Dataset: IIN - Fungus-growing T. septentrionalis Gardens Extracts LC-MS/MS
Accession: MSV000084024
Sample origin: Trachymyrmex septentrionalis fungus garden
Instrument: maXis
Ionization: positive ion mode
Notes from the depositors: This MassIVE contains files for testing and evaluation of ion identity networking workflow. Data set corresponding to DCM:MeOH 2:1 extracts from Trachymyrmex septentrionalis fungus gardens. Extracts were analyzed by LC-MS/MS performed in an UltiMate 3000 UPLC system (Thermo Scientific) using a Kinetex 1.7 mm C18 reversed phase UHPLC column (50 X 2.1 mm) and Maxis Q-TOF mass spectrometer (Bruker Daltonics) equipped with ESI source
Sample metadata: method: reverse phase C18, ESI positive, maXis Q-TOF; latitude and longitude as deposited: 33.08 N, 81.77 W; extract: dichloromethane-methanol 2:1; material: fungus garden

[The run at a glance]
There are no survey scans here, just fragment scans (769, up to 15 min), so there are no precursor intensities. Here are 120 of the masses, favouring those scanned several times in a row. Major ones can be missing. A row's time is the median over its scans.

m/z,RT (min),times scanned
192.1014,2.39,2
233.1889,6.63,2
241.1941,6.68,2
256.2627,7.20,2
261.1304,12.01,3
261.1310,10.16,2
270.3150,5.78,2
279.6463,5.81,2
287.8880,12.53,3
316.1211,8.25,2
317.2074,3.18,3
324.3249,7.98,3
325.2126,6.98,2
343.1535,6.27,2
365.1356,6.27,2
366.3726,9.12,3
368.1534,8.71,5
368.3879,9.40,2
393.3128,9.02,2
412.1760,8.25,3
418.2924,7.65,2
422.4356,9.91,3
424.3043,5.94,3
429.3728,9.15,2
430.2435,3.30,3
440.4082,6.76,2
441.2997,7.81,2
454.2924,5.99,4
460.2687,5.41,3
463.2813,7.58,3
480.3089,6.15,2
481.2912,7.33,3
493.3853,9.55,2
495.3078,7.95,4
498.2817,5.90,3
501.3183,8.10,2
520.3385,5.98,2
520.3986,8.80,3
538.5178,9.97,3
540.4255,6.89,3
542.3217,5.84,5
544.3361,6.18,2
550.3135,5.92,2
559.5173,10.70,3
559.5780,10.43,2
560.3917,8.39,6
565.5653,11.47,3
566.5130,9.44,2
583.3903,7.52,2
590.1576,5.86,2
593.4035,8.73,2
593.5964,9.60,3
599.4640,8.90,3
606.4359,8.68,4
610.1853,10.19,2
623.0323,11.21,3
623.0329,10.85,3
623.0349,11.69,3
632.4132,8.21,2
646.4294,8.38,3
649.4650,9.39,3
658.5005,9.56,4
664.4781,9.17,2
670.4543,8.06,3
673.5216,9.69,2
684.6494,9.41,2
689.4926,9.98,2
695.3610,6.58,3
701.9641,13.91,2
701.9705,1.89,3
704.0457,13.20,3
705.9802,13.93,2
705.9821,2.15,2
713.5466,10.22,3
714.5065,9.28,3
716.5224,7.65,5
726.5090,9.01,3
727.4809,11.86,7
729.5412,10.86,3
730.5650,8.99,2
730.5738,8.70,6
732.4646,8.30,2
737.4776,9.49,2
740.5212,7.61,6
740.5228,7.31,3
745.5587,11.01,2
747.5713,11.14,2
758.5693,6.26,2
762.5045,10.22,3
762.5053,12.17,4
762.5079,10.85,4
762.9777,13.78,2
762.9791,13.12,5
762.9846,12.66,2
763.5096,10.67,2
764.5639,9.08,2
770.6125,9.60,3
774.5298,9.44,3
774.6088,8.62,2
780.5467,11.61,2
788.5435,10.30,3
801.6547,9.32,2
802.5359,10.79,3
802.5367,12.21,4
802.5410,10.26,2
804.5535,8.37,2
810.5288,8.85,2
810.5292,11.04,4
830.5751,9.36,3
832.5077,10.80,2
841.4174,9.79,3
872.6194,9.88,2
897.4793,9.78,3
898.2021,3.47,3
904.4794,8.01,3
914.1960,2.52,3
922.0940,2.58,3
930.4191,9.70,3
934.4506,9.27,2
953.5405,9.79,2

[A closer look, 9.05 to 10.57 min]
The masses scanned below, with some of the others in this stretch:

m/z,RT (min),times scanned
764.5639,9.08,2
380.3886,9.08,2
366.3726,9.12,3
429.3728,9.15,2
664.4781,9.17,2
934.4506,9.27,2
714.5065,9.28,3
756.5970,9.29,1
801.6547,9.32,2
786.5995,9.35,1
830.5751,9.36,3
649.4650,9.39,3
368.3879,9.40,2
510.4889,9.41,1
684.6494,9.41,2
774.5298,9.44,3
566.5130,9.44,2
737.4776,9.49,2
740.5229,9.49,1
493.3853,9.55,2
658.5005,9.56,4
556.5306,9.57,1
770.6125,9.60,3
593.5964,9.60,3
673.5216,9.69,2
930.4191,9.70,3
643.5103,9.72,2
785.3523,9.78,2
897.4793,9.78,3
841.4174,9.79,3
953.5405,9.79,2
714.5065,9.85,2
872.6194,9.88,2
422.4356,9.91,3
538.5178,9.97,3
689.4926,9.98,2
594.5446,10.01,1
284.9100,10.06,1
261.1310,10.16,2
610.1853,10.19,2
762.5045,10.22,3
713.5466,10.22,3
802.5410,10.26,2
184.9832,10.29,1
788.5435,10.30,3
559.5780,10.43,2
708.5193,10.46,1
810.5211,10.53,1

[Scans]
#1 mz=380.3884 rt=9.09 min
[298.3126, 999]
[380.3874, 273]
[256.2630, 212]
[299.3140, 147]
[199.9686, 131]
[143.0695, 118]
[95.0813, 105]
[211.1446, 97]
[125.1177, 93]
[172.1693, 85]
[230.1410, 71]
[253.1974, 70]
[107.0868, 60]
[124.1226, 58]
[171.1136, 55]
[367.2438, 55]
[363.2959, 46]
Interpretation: Best ion formula, uncertain: C25H50NO+.
Peak assignments:
107.0868: C8H11+
172.1693: C10H22NO+
256.2630: C16H34NO+
298.3126: C19H40NO+ loss of C6H10
380.3874: C25H50NO+ (precursor)

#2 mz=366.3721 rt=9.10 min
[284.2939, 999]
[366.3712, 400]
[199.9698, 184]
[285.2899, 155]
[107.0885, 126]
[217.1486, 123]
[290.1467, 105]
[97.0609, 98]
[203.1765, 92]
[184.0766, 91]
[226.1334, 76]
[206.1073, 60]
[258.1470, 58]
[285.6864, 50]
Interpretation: Best ion formula, uncertain: C24H48NO+. A better scan would help confirm this.
Peak assignments:
284.2939: C18H38NO+ loss of C6H10
366.3712: C24H48NO+ (precursor)

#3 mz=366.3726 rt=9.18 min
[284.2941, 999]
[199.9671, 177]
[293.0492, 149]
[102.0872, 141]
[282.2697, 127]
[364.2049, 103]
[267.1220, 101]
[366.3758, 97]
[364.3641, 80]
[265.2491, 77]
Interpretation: Best ion formula, uncertain: C24H48NO+.
Chance of each structure for C24H47NO [M+H]+:
N-cyclohexyloctadecanamide, CCCCCCCCCCCCCCCCCC(=O)NC1CCCCC1 (13%)
other (87%)
Peak assignments:
284.2941: C18H38NO+ loss of C6H10
366.3758: C24H48NO+ (precursor)

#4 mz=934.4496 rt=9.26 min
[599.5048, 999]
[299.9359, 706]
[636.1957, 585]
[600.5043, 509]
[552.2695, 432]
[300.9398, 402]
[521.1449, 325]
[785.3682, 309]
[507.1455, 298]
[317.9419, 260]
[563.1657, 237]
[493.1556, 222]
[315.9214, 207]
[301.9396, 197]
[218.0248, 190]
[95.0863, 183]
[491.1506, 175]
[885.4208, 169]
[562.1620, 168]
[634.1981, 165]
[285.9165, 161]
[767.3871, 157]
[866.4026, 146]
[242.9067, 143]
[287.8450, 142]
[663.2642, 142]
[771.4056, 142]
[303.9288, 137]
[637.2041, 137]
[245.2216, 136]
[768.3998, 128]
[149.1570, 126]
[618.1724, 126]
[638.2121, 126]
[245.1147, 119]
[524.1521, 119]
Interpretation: Fragments with one fitting formula: 95.0863 C7H11+. No confident formula. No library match.

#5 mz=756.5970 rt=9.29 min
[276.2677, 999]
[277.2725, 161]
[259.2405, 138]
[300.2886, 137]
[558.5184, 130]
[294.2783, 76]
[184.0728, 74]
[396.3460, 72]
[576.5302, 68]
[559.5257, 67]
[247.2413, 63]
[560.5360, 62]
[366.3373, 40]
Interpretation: C43H82NO9+; most likely C43H81NO9 as [M+H]+. No structure assigned. Likely class: Sphingolipids.
Peak assignments:
247.2413: C18H31+
259.2405: C19H31+
276.2677: C19H34N+
294.2783: C19H36NO+
300.2886: C18H38NO2+
366.3373: C23H44NO2+
396.3460: C24H46NO3+
560.5360: C37H70NO2+
576.5302: C37H70NO3+

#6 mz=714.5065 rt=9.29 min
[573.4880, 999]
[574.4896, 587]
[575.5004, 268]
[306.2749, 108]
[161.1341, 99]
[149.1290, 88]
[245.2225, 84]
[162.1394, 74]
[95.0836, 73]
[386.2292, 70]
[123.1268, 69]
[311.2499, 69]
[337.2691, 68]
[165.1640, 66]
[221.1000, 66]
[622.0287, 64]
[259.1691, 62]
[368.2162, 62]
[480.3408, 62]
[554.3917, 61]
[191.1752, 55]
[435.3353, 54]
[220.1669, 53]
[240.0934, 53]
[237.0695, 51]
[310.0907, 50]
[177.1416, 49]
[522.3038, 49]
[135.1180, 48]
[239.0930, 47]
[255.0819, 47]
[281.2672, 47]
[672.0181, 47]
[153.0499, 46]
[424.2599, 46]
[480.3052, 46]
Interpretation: [M+H]+ of PE 34:3, C39H72NO8P (rule-based lipid annotation). Sum composition; the individual chains are not resolved.
Peak assignments:
135.1180: C10H15+
165.1640: C12H21+
239.0930: C12H15O5+
255.0819: C19H11O+
259.1691: C17H23O2+
424.2599: C23H39NO4P+
480.3052: C23H47NO7P+
480.3408: C24H51NO6P+
573.4880: C37H65O4+
575.5004: C37H67O4+

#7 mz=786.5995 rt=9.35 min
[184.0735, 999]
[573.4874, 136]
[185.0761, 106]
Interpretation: PC 36:2, C44H84NO8P, [M+H]+; phosphatidylcholine by its class-specific fragments.
Peak assignments:
184.0735: C5H15NO4P+
573.4874: C37H65O4+

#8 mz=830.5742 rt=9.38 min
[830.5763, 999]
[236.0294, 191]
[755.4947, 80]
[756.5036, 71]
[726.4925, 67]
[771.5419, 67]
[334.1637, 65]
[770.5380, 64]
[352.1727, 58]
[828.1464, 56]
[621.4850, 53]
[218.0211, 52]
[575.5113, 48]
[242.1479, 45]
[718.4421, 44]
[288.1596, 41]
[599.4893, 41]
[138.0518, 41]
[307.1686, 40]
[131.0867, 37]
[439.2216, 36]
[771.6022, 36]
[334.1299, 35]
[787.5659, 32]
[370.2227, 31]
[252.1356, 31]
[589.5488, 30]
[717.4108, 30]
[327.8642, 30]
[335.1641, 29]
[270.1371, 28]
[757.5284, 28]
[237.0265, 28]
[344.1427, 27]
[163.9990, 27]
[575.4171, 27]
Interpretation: Neutral losses: HNCO to 787.5659. Fragments with one fitting formula: 131.0867 C10H11+. No confident formula. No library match.

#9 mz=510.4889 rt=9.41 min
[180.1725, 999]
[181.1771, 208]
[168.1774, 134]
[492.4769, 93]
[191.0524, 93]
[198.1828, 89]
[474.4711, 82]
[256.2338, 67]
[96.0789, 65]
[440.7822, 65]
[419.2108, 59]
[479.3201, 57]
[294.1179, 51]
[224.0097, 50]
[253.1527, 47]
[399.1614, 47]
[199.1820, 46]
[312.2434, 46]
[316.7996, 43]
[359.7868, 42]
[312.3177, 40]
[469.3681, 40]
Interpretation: Best ion formula, uncertain: C32H64NO3+. Much of the strong signal is not assigned to this ion.

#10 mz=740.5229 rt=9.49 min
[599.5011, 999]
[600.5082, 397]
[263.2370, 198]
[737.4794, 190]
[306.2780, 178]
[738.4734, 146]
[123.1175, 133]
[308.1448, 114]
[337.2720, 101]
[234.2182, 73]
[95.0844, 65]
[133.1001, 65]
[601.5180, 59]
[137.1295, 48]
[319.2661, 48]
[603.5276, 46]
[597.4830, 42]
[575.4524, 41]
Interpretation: Lipid: PE 36:4 (C41H74NO8P, [M+H]+).
Peak assignments:
95.0844: C7H11+
123.1175: C9H15+
133.1001: C10H13+
263.2370: C18H31O+
306.2780: C20H36NO+
308.1448: C23H18N+
337.2720: C21H37O3+
599.5011: C39H67O4+
600.5082: C35H71NO4P+
601.5180: C39H69O4+

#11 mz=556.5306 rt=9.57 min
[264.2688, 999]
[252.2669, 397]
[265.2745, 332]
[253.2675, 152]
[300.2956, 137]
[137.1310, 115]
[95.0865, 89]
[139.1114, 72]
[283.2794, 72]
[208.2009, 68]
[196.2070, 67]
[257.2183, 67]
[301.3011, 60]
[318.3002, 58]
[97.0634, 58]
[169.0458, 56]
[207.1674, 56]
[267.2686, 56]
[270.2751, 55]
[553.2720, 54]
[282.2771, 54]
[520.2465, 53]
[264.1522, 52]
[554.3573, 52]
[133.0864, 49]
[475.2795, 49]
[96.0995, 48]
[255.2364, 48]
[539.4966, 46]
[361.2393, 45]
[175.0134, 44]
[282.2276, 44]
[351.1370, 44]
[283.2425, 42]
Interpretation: Probably Cer 34:0;O3, C34H69NO4, as [M+H]+.
Peak assignments:
95.0865: C7H11+
97.0634: C6H9O+
137.1310: C10H17+
139.1114: C9H15O+
196.2070: C13H26N+
252.2669: C17H34N+
264.2688: C18H34N+
267.2686: C18H35O+
282.2771: C18H36NO+
283.2425: C21H31+
318.3002: C18H40NO3+

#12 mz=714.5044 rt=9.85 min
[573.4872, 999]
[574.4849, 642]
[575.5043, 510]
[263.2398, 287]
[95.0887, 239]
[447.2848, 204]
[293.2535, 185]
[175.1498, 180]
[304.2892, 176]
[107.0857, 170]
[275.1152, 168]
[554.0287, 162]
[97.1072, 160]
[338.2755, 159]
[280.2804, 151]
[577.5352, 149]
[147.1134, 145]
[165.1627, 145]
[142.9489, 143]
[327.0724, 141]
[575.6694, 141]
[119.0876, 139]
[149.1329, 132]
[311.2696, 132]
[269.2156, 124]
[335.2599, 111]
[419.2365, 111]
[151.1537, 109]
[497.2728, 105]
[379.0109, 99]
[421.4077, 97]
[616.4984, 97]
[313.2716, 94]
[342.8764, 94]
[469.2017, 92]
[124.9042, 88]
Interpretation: Level 3: PE 34:3 | C39H72NO8P | [M+H]+.
Peak assignments:
107.0857: C8H11+
149.1329: C11H17+
165.1627: C12H21+
313.2716: C19H37O3+
447.2848: C23H44O6P+
573.4872: C37H65O4+
574.4849: C36H64NO4+
575.5043: C37H67O4+
616.4984: C38H66NO5+

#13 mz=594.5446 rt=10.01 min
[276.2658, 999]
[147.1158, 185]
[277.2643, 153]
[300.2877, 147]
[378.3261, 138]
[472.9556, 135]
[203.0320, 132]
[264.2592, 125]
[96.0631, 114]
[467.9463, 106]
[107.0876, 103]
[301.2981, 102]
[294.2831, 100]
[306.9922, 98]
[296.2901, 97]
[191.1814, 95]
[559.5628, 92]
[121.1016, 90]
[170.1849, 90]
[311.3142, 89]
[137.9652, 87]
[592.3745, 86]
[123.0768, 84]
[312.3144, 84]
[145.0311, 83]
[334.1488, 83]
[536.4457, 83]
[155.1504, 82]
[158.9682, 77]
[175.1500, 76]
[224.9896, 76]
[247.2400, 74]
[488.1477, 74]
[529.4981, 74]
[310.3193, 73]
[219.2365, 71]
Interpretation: Best ion formula, uncertain: C37H72NO4+.

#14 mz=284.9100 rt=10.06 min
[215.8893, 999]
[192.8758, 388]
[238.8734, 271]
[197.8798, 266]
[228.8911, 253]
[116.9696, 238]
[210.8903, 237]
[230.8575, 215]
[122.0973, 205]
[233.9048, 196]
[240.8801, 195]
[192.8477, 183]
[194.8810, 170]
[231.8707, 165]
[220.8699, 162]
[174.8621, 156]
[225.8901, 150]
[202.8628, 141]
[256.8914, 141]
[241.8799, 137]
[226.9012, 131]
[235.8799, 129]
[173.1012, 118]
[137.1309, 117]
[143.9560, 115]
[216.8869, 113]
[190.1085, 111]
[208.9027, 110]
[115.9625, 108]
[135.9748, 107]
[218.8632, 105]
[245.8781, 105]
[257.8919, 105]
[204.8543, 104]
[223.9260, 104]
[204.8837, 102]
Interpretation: Likely inorganic or metal-containing ion. A better scan would help confirm this.

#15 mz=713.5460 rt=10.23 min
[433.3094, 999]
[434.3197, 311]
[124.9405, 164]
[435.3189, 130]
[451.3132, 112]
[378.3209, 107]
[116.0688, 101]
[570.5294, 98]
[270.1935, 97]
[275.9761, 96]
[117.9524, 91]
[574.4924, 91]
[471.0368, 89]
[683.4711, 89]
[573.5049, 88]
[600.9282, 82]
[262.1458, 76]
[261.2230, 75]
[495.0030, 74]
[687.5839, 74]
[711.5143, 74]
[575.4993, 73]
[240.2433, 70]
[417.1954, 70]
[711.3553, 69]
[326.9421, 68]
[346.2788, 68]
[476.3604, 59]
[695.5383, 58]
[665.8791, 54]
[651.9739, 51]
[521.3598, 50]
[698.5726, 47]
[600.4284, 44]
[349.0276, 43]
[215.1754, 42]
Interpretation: Best ion formula, uncertain: C43H73N2O6+.
Peak assignments:
215.1754: C11H23N2O2+
261.2230: C18H29O+
378.3209: C20H44NO5+
433.3094: C25H41N2O4+
435.3189: C25H43N2O4+
451.3132: C25H43N2O5+
521.3598: C29H49N2O6+
600.4284: C36H58NO6+
695.5383: C43H71N2O5+ loss of H2O

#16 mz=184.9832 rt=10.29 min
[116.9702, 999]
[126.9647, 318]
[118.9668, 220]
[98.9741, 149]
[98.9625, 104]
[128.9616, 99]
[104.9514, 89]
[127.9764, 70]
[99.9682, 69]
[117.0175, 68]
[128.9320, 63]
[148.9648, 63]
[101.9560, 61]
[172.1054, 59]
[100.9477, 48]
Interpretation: Likely inorganic or metal-containing ion.

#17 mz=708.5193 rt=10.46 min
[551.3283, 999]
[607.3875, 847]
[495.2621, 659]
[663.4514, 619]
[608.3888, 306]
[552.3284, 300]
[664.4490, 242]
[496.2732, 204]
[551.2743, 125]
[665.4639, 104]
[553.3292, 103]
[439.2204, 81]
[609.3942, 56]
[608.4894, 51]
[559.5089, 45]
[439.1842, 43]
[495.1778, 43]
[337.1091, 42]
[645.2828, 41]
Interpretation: Ranked ion formulas (unconfirmed): C44H70NO6+ 0.13. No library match.

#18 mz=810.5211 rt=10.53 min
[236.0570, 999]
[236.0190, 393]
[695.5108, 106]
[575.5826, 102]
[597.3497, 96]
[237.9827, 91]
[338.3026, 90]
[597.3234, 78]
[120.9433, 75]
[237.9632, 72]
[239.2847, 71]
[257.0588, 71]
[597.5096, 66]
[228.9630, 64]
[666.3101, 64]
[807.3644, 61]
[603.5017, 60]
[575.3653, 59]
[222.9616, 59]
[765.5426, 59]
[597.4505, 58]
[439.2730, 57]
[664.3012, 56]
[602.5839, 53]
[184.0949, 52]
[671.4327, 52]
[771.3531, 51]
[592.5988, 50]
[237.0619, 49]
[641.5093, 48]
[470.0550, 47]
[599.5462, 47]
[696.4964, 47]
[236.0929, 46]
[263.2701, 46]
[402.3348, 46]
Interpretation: Probably PS 36:2, C42H78NO10P, as [M+Na]+. A better scan would help confirm this.
Peak assignments:
184.0949: C7H15NNaO3+
222.9616: C3H5NaO8P+
236.0190: C10H6NO6+
236.0929: C12H14NO4+
592.5988: C39H78NO2+
671.4327: C36H64O9P+

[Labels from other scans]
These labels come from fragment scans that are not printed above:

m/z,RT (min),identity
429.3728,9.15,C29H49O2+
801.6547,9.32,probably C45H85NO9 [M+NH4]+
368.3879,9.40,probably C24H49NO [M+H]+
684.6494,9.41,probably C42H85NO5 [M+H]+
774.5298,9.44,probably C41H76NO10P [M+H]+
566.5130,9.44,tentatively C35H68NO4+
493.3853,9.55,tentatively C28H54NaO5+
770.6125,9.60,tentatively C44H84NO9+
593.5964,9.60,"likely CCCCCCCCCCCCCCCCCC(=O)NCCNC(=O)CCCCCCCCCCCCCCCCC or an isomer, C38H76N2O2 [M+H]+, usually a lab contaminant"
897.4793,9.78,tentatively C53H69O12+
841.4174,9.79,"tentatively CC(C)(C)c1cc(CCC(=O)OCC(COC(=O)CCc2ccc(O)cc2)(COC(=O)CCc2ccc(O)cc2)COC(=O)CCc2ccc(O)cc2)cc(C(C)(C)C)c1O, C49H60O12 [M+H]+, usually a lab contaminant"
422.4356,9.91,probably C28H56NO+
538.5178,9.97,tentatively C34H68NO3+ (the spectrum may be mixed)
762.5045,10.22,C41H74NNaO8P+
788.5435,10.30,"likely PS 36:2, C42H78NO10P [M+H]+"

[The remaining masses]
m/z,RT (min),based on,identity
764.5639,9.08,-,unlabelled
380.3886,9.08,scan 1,tentatively C25H50NO+
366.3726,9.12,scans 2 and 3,tentatively C24H48NO+
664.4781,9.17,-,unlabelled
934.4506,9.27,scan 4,unlabelled
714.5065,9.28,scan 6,"PE 34:3, C39H72NO8P [M+H]+"
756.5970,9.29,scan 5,probably C43H81NO9 [M+H]+
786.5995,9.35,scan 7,"PC 36:2, C44H84NO8P [M+H]+"
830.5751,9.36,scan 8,unlabelled
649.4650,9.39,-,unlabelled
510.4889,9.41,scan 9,tentatively C32H64NO3+ (the spectrum may be mixed)
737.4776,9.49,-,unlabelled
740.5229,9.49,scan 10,"PE 36:4, C41H74NO8P [M+H]+"
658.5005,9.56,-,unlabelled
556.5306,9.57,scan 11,"likely Cer 34:0;O3, C34H69NO4 [M+H]+"
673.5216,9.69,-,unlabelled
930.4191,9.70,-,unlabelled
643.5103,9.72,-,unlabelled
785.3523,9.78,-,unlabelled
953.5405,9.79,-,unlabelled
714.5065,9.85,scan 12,"PE 34:3, C39H72NO8P [M+H]+"
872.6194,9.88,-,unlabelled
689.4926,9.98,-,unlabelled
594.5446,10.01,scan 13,tentatively C37H72NO4+
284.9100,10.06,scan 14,probably an inorganic or metal-containing ion
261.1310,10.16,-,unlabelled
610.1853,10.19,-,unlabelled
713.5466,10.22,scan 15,tentatively C43H73N2O6+
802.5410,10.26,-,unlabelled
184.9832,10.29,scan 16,probably an inorganic or metal-containing ion
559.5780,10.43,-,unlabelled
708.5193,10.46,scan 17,unlabelled
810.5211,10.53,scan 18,"likely PS 36:2, C42H78NO10P [M+Na]+"